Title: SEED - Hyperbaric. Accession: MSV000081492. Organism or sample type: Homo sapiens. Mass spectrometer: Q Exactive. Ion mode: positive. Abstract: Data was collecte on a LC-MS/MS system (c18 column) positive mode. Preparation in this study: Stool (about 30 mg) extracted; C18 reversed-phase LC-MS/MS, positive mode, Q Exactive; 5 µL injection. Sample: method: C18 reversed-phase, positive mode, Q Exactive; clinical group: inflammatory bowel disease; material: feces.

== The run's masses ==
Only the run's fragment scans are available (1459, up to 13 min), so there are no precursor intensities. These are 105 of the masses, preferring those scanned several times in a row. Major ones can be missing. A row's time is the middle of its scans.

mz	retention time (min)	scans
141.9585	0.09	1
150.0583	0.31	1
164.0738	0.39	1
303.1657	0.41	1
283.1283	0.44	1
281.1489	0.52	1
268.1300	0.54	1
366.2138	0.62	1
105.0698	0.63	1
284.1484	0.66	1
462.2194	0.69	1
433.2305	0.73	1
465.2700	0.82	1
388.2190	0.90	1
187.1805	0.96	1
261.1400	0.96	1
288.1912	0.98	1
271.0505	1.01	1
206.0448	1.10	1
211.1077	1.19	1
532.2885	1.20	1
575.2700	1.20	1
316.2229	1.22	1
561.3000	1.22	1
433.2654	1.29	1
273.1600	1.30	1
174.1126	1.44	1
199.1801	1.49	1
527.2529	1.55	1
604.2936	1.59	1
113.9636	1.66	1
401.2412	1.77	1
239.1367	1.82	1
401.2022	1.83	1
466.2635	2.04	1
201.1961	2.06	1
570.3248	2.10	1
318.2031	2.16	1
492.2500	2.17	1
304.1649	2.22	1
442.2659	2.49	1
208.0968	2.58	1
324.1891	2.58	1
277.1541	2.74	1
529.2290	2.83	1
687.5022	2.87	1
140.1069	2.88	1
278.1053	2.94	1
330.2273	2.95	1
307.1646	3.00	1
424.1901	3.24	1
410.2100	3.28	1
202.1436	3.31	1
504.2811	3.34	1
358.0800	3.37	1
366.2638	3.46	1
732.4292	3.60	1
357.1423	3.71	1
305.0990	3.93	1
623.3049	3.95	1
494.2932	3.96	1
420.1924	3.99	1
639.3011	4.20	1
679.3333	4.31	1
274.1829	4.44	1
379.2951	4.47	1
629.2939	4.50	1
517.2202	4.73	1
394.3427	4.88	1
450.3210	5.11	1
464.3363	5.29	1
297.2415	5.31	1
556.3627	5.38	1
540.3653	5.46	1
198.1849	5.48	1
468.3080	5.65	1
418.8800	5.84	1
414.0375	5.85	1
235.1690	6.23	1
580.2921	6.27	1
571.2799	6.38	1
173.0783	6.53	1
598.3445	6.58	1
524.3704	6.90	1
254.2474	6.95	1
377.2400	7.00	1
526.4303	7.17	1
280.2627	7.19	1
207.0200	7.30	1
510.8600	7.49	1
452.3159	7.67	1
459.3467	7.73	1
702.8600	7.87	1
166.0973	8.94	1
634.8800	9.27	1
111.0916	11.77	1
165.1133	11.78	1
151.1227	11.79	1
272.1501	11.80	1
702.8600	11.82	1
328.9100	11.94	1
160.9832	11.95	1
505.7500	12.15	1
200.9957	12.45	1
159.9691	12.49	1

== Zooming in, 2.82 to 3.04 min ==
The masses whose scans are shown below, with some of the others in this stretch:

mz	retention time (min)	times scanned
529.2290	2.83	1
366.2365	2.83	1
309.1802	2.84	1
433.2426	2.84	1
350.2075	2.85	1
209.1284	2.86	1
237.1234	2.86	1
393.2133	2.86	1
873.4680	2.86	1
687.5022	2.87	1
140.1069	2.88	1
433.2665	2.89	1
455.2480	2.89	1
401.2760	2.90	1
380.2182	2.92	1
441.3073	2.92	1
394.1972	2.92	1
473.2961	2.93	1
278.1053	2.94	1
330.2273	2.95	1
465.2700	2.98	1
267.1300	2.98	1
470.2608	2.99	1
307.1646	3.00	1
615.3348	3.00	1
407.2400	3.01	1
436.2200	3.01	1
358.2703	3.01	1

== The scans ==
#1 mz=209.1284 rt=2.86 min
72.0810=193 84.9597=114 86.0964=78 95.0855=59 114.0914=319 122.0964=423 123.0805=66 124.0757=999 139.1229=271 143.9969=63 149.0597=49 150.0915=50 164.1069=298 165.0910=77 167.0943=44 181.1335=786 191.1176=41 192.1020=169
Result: Ion formula C11H17N2O2+; adduct and structure open.
Annotated peaks:
72.0810: C4H10N+ loss of C7H7NO2
86.0964: C5H12N+ loss of C6H5NO2
95.0855: C7H11+ loss of C4H6N2O2
114.0914: C6H12NO+ loss of C5H5NO
122.0964: C8H12N+ loss of C3H5NO2
123.0805: C8H11O+ loss of C3H6N2O
124.0757: C7H10NO+ loss of C4H7NO
139.1229: C8H15N2+ loss of C3H2O2
149.0597: C9H9O2+ loss of C2H8N2
150.0915: C9H12NO+ loss of C2H5NO
164.1069: C10H14NO+ loss of CH3NO
165.0910: C10H13O2+ loss of CH4N2
181.1335: C10H17N2O+ loss of CO
191.1176: C11H15N2O+ loss of H2O
192.1020: C11H14NO2+ loss of NH3

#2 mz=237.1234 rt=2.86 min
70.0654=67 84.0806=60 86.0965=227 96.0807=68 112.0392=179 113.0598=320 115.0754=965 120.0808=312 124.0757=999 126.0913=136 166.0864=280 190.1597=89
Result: C12H17N2O3+; most likely C12H16N2O3 as [M+H]+. No structure assigned.
Annotated peaks:
70.0654: C4H8N+ loss of C8H9NO3
84.0806: C5H10N+ loss of C7H7NO3
86.0965: C5H12N+ loss of C7H5NO3
96.0807: C6H10N+ loss of C6H7NO3
112.0392: C5H6NO2+ loss of C7H11NO
113.0598: C6H9O2+ loss of C6H8N2O
115.0754: C6H11O2+ loss of C6H6N2O
120.0808: C8H10N+ loss of C4H7NO3
124.0757: C7H10NO+ loss of C5H7NO2
126.0913: C7H12NO+ loss of C5H5NO2
166.0864: C9H12NO2+ loss of C3H5NO

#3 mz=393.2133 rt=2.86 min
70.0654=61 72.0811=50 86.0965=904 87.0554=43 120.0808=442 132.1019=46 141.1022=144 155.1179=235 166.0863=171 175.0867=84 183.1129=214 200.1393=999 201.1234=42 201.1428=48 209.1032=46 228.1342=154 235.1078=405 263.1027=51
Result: Tentatively Leu-Asn-Phe, CC(C)CC(N)C(=O)NC(CC(N)=O)C(=O)NC(Cc1ccccc1)C(=O)O or a related isomer (C19H28N4O5, [M+H]+). Likely class: Polypeptides.
Annotated peaks:
70.0654: C4H8N+
72.0811: C4H10N+
86.0965: C5H12N+
87.0554: C3H7N2O+
120.0808: C8H10N+
132.1019: C6H14NO2+
141.1022: C7H13N2O+
155.1179: C8H15N2O+
166.0863: C9H12NO2+
175.0867: C10H11N2O+
183.1129: C9H15N2O2+
200.1393: C9H18N3O2+ loss of C10H11NO3
201.1234: C9H17N2O3+ loss of C10H12N2O2
209.1032: C9H13N4O2+ loss of C10H16O3
228.1342: C10H18N3O3+ loss of C9H11NO2
235.1078: C12H15N2O3+ loss of C7H14N2O2
263.1027: C13H15N2O4+ loss of C6H14N2O

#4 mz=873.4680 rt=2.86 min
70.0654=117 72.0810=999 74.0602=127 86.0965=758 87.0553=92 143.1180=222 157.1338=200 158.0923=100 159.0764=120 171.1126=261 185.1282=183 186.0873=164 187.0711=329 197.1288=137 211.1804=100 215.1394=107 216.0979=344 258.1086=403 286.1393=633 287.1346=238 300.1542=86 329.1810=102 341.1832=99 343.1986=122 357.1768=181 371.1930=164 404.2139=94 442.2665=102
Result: Fragments with one fitting formula: 171.1126 C8H15N2O2+, 159.0764 C6H11N2O3+, 158.0923 C6H12N3O2+, 157.1338 C8H17N2O+, 143.1180 C7H15N2O+, 87.0553 C3H7N2O+, 86.0965 C5H12N+, 74.0602 C3H8NO+, 72.0810 C4H10N+, 70.0654 C4H8N+. No confident formula. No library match.

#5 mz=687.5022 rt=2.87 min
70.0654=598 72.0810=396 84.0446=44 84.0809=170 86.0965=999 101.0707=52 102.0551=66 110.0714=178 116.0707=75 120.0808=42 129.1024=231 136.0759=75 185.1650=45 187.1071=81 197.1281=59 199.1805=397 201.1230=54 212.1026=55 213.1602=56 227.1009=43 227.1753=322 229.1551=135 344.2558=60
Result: Fragments with one fitting formula: 136.0759 C8H10NO+, 129.1024 C6H13N2O+, 116.0707 C5H10NO2+, 110.0714 C5H8N3+, 102.0551 C4H8NO2+, 101.0707 C4H9N2O+, 86.0965 C5H12N+, 84.0809 C5H10N+, 72.0810 C4H10N+, 70.0654 C4H8N+. No confident formula. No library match.

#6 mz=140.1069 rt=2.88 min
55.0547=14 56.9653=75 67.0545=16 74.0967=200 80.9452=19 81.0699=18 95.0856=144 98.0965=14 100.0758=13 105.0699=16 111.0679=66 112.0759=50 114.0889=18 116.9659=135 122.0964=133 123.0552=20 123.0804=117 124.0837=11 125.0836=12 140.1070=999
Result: Ion formula C8H14NO+; adduct and structure open.
Annotated peaks:
55.0547: C4H7+ loss of C4H7NO
67.0545: C5H7+ loss of C3H7NO
74.0967: C4H12N+ loss of C4H2O
81.0699: C6H9+ loss of C2H5NO
95.0856: C7H11+ loss of CH3NO
98.0965: C6H12N+ loss of C2H2O
100.0758: C5H10NO+ loss of C3H4
105.0699: C8H9+ loss of H2O + NH3
112.0759: C6H10NO+ loss of C2H4
122.0964: C8H12N+ loss of H2O
123.0804: C8H11O+ loss of NH3
140.1070: C8H14NO+ precursor

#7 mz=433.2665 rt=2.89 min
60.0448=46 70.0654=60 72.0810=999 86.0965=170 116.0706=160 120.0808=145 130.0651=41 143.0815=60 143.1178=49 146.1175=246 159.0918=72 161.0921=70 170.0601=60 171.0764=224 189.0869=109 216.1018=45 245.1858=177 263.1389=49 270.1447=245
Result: C19H37N4O7+; most likely C19H36N4O7 as [M+H]+. No structure assigned. Likely class: Carboxylic acids and derivatives.
Annotated peaks:
60.0448: C2H6NO+
70.0654: C4H8N+
72.0810: C4H10N+
86.0965: C5H12N+
116.0706: C5H10NO2+
120.0808: C8H10N+
130.0651: C9H8N+
143.0815: C6H11N2O2+
143.1178: C7H15N2O+
146.1175: C7H16NO2+
159.0918: C10H11N2+
161.0921: C6H13N2O3+
170.0601: C11H8NO+
171.0764: C7H11N2O3+
189.0869: C7H13N2O4+
216.1018: C13H14NO2+
245.1858: C12H25N2O3+ loss of C7H12N2O4
270.1447: C12H20N3O4+ loss of C7H17NO3

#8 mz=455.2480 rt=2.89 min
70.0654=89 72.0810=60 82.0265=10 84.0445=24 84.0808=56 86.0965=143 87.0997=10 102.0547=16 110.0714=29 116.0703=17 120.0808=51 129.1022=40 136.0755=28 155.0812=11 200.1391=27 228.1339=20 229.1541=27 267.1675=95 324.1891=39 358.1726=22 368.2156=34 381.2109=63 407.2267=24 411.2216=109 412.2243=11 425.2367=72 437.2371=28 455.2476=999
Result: Comes out with scan 7, and the two masses fit one molecule, C19H36N4O7, as [M+H]+ there and [M+Na]+ here. So this ion is probably C19H36N4NaO7+.
Annotated peaks:
70.0654: C4H8N+
72.0810: C4H10N+
82.0265: C2H5NNaO+
84.0445: C4H6NO+
84.0808: C5H10N+
86.0965: C5H12N+
102.0547: C4H8NO2+
110.0714: C5H8N3+
116.0703: C5H10NO2+
120.0808: C8H10N+
129.1022: C6H13N2O+
136.0755: C8H10NO+
155.0812: C7H11N2O2+
200.1391: C9H18N3O2+
228.1339: C10H18N3O3+
229.1541: C11H21N2O3+
267.1675: C12H24N2NaO3+ loss of C7H12N2O4
324.1891: C14H27N3NaO4+ loss of C5H9NO3
368.2156: C16H31N3NaO5+ loss of C3H5NO2
381.2109: C16H30N4NaO5+ loss of C3H6O2
407.2267: C18H32N4NaO5+ loss of CH4O2
411.2216: C17H32N4NaO6+ loss of C2H4O
425.2367: C18H34N4NaO6+ loss of CH2O
437.2371: C19H34N4NaO6+ loss of H2O
455.2476: C19H36N4NaO7+ precursor

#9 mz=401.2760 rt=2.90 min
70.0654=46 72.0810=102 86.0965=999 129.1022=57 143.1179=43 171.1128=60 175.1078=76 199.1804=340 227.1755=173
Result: C19H37N4O5+; most likely C19H36N4O5 as [M+H]+. No structure assigned.
Annotated peaks:
70.0654: C4H8N+
72.0810: C4H10N+
86.0965: C5H12N+
129.1022: C6H13N2O+
143.1179: C7H15N2O+
171.1128: C8H15N2O2+
175.1078: C7H15N2O3+
199.1804: C11H23N2O+
227.1755: C12H23N2O2+ loss of C7H14N2O3

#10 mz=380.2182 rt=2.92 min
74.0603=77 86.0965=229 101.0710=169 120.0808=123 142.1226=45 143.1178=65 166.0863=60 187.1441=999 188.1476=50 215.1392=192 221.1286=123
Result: C19H30N3O5+; most likely C19H29N3O5 as [M+H]+. No structure assigned. Likely class: Polypeptides.
Annotated peaks:
74.0603: C3H8NO+
86.0965: C5H12N+
101.0710: C4H9N2O+
120.0808: C8H10N+
142.1226: C8H16NO+
143.1178: C7H15N2O+
166.0863: C9H12NO2+
187.1441: C9H19N2O2+ loss of C10H11NO3
215.1392: C10H19N2O3+ loss of C9H11NO2
221.1286: C12H17N2O2+ loss of C7H13NO3
Structure candidates for C19H29N3O5 [M+H]+, most likely first:
Thr-Ile-Phe, CCC(C)C(NC(=O)C(N)C(C)O)C(=O)NC(Cc1ccccc1)C(=O)O, p=0.44
Thr-Leu-Phe, CC(C)CC(NC(=O)C(N)C(C)O)C(=O)NC(Cc1ccccc1)C(=O)O, p=0.07
other, p=0.49

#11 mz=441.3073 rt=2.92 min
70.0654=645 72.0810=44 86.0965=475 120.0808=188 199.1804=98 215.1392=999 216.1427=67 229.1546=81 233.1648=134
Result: C22H41N4O5+; most likely C22H40N4O5 as [M+H]+. No structure assigned.
Annotated peaks:
70.0654: C4H8N+
72.0810: C4H10N+
86.0965: C5H12N+
120.0808: C8H10N+
199.1804: C11H23N2O+
215.1392: C10H19N2O3+
229.1546: C11H21N2O3+
233.1648: C14H21N2O+
Structure candidates for C22H40N4O5 [M+H]+, most likely first:
CCC(C)C(NC(=O)C(N)CC(C)C)C(=O)N1CCCC1C(=O)NC(C(=O)O)C(C)C (in silico), p=0.04
CC(C)CC(N)C(=O)NC(CC(C)C)C(=O)N1CCCC1C(=O)NC(C(=O)O)C(C)C (in silico), p=0.03
CCC(C)C(N)C(=O)NC(C(=O)N1CCCC1C(=O)NC(C(=O)O)C(C)C)C(C)CC (in silico), p=0.03
other, p=0.90

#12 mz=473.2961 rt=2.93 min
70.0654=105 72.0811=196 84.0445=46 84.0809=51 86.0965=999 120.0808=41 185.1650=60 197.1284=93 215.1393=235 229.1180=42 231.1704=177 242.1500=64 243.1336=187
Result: Ion formula C22H41N4O7+; adduct and structure open.
Annotated peaks:
70.0654: C4H8N+
72.0811: C4H10N+
84.0445: C4H6NO+
84.0809: C5H10N+
86.0965: C5H12N+
120.0808: C8H10N+
185.1650: C10H21N2O+
197.1284: C10H17N2O2+
215.1393: C10H19N2O3+
229.1180: C10H17N2O4+
231.1704: C11H23N2O3+
242.1500: C11H20N3O3+
243.1336: C11H19N2O4+

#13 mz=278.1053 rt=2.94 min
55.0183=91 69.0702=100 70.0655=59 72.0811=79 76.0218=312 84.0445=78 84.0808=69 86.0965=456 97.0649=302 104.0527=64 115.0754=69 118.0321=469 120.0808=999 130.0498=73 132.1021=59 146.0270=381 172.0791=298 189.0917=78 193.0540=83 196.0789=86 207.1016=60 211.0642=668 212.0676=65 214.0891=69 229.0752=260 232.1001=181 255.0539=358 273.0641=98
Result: C11H20NO5S+; most likely C11H19NO5S as [M+H]+. No structure assigned. Likely class: Carboxylic acids and derivatives.
Annotated peaks:
55.0183: C3H3O+
69.0702: C5H9+
70.0655: C4H8N+
72.0811: C4H10N+
76.0218: C2H6NS+
84.0445: C4H6NO+ loss of C7H14O4S
84.0808: C5H10N+ loss of C6H10O5S
86.0965: C5H12N+ loss of C6H8O5S
97.0649: C6H9O+ loss of C5H11NO4S
104.0527: C4H10NS+ loss of C7H10O5
115.0754: C6H11O2+ loss of C5H9NO3S
118.0321: C4H8NOS+ loss of C7H12O4
120.0808: C8H10N+
130.0498: C5H8NO3+ loss of C6H12O2S
132.1021: C6H14NO2+ loss of C5H6O3S
146.0270: C5H8NO2S+ loss of C6H12O3
172.0791: C8H14NOS+ loss of C3H6O4
196.0789: C10H14NOS+
211.0642: C7H15O5S+ loss of C4H5N
214.0891: C10H16NO2S+ loss of CH2O2 + H2O
232.1001: C10H18NO3S+ loss of CH2O2
Structure candidates for C11H19NO5S [M+H]+, most likely first:
CCOC(=O)CC(C)SCC(NC(C)=O)C(=O)O, p=0.23
CCC(O)C(CC=O)SCC(NC(C)=O)C(=O)O (in silico), p=0.04
other, p=0.73

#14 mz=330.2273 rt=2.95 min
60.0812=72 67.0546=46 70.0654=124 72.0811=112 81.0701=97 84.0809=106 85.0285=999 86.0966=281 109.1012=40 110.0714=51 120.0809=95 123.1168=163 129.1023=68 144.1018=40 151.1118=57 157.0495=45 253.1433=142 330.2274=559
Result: CAR 10:1;O, C17H31NO5, [M+H]+; acylcarnitine by its class-specific fragments.
Annotated peaks:
60.0812: C3H10N+
67.0546: C5H7+
70.0654: C4H8N+
72.0811: C4H10N+
81.0701: C6H9+
84.0809: C5H10N+
85.0285: C4H5O2+
86.0966: C5H12N+
109.1012: C8H13+
120.0809: C8H10N+
123.1168: C9H15+
144.1018: C7H14NO2+ loss of C10H18O3
151.1118: C10H15O+ loss of C7H17NO4
157.0495: C7H9O4+ loss of C10H23NO
253.1433: C14H21O4+
330.2274: C17H32NO5+ precursor

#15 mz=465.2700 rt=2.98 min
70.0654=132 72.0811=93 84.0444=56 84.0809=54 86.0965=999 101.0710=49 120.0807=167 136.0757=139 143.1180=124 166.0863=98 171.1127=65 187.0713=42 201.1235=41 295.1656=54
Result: C23H37N4O6+; most likely C23H36N4O6 as [M+H]+. No structure assigned. Likely class: Polypeptides.
Annotated peaks:
70.0654: C4H8N+
72.0811: C4H10N+
84.0444: C4H6NO+
84.0809: C5H10N+
86.0965: C5H12N+
101.0710: C4H9N2O+
120.0807: C8H10N+
136.0757: C8H10NO+
143.1180: C7H15N2O+
166.0863: C9H12NO2+
171.1127: C8H15N2O2+
187.0713: C7H11N2O4+
201.1235: C9H17N2O3+
295.1656: C15H23N2O4+ loss of C8H14N2O2

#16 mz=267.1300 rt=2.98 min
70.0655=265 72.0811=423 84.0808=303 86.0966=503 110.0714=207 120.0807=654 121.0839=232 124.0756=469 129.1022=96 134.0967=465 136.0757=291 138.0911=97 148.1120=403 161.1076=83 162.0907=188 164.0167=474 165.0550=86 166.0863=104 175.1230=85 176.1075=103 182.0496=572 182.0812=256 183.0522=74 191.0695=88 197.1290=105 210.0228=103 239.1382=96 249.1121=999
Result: Fragments with one fitting formula: 138.0911 C8H12NO+, 129.1022 C6H13N2O+, 124.0756 C7H10NO+, 86.0966 C5H12N+, 84.0808 C5H10N+, 72.0811 C4H10N+, 70.0655 C4H8N+. No confident formula. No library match.

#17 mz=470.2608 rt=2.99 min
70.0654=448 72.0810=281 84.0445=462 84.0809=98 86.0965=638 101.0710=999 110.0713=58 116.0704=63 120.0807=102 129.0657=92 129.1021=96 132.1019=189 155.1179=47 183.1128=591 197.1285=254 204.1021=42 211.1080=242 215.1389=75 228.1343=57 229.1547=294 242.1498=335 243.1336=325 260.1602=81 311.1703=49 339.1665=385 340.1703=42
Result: C21H36N5O7+; most likely C21H35N5O7 as [M+H]+. No structure assigned.
Annotated peaks:
70.0654: C4H8N+
72.0810: C4H10N+
84.0445: C4H6NO+
84.0809: C5H10N+
86.0965: C5H12N+
101.0710: C4H9N2O+
110.0713: C5H8N3+
116.0704: C5H10NO2+
120.0807: C8H10N+
129.0657: C5H9N2O2+
129.1021: C6H13N2O+
132.1019: C6H14NO2+
155.1179: C8H15N2O+
183.1128: C9H15N2O2+
197.1285: C10H17N2O2+
204.1021: C12H14NO2+
211.1080: C10H15N2O3+
215.1389: C10H19N2O3+
228.1343: C10H18N3O3+
229.1547: C11H21N2O3+
242.1498: C11H20N3O3+
243.1336: C11H19N2O4+
260.1602: C11H22N3O4+
311.1703: C14H23N4O4+ loss of C7H13NO3
339.1665: C15H23N4O5+ loss of C6H13NO2

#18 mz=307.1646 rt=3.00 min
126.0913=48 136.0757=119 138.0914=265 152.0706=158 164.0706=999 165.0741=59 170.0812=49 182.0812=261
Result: Ion formula C16H23N2O4+; adduct and structure open.
Annotated peaks:
126.0913: C7H12NO+ loss of C9H11NO3
136.0757: C8H10NO+ loss of C8H13NO3
138.0914: C8H12NO+ loss of C8H11NO3
152.0706: C8H10NO2+ loss of C8H13NO2
164.0706: C9H10NO2+ loss of C7H13NO2
170.0812: C8H12NO3+ loss of C8H11NO
182.0812: C9H12NO3+ loss of C7H11NO

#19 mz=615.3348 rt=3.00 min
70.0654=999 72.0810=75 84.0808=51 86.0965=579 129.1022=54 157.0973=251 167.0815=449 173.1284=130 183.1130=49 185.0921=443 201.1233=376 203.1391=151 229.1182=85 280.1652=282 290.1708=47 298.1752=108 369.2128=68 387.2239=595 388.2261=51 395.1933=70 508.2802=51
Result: C27H47N6O10+; most likely C27H46N6O10 as [M+H]+. No structure assigned.
Annotated peaks:
70.0654: C4H8N+
72.0810: C4H10N+
84.0808: C5H10N+
86.0965: C5H12N+
129.1022: C6H13N2O+
157.0973: C7H13N2O2+
167.0815: C8H11N2O2+
173.1284: C8H17N2O2+
183.1130: C9H15N2O2+
185.0921: C8H13N2O3+
201.1233: C9H17N2O3+
203.1391: C9H19N2O3+
229.1182: C10H17N2O4+
280.1652: C14H22N3O3+
290.1708: C12H24N3O5+
298.1752: C14H24N3O4+
395.1933: C18H27N4O6+

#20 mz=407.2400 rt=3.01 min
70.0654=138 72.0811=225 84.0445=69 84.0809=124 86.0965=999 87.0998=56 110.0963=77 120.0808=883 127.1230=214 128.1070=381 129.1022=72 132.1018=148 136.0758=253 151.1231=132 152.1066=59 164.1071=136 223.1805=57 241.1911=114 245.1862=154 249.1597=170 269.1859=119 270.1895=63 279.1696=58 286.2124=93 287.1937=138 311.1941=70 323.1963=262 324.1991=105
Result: Fragments with one fitting formula: 164.1071 C10H14NO+, 152.1066 C9H14NO+, 151.1231 C9H15N2+, 136.0758 C8H10NO+, 132.1018 C6H14NO2+, 129.1022 C6H13N2O+, 128.1070 C7H14NO+, 127.1230 C7H15N2+, 120.0808 C8H10N+, 110.0963 C7H12N+, 86.0965 C5H12N+, 84.0809 C5H10N+, 84.0445 C4H6NO+, 72.0811 C4H10N+, 70.0654 C4H8N+. Tentative formulas, best first: C19H31N6O4+ 0.29. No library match.

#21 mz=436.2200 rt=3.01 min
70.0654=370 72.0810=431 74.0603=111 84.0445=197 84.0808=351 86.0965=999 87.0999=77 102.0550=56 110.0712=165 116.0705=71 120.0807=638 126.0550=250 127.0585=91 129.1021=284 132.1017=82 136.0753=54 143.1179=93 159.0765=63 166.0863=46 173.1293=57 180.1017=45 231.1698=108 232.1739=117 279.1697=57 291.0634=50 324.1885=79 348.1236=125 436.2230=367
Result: Ion formula C20H35KN3O5+; adduct and structure open. This ion alone may not settle the call.
Annotated peaks:
70.0654: C4H8N+
72.0810: C4H10N+
74.0603: C3H8NO+
84.0445: C4H6NO+
84.0808: C5H10N+
86.0965: C5H12N+
102.0550: C4H8NO2+
110.0712: C5H8N3+
116.0705: C5H10NO2+
120.0807: C8H10N+
126.0550: C6H8NO2+
129.1021: C6H13N2O+
132.1017: C6H14NO2+
136.0753: C8H10NO+
143.1179: C7H15N2O+
159.0765: C6H11N2O3+
166.0863: C9H12NO2+
173.1293: C8H17N2O2+
180.1017: C10H14NO2+
231.1698: C11H23N2O3+
279.1697: C15H23N2O3+ loss of C5H12KNO2
291.0634: C13H16KO5+ loss of C7H19N3
436.2230: C20H35KN3O5+ precursor

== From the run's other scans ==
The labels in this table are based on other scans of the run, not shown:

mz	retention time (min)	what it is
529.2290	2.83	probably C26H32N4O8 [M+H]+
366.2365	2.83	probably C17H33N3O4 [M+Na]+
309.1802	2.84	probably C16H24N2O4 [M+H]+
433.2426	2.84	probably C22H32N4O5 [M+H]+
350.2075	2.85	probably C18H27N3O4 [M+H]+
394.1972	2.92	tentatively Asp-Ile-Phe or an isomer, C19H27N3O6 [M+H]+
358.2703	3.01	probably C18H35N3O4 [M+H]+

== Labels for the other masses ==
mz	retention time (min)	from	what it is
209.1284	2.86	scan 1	C11H17N2O2+
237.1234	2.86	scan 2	probably C12H16N2O3 [M+H]+
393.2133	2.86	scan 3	tentatively Leu-Asn-Phe or an isomer, C19H28N4O5 [M+H]+
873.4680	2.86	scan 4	unlabelled
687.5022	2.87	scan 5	unlabelled
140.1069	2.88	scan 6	C8H14NO+
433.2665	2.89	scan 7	probably C19H36N4O7 [M+H]+
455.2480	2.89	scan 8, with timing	probably [M+Na]+ of the molecule that gives 433.2665 (C19H36N4O7)
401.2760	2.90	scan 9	probably C19H36N4O5 [M+H]+
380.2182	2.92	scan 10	probably C19H29N3O5 [M+H]+
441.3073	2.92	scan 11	probably C22H40N4O5 [M+H]+
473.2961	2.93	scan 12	C22H41N4O7+
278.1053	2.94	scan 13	probably C11H19NO5S [M+H]+
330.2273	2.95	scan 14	CAR 10:1;O, C17H31NO5 [M+H]+
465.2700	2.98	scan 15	probably C23H36N4O6 [M+H]+
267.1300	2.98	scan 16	unlabelled
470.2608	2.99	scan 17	probably C21H35N5O7 [M+H]+
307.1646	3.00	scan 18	C16H23N2O4+
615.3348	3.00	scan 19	probably C27H46N6O10 [M+H]+
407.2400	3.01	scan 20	unlabelled
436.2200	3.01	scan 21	probably C20H35KN3O5+

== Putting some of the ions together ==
- At 2.89 min, 2 masses probably come from one molecule, C19H36N4O7: 433.2665 [M+H]+ and 455.2480 [M+Na]+.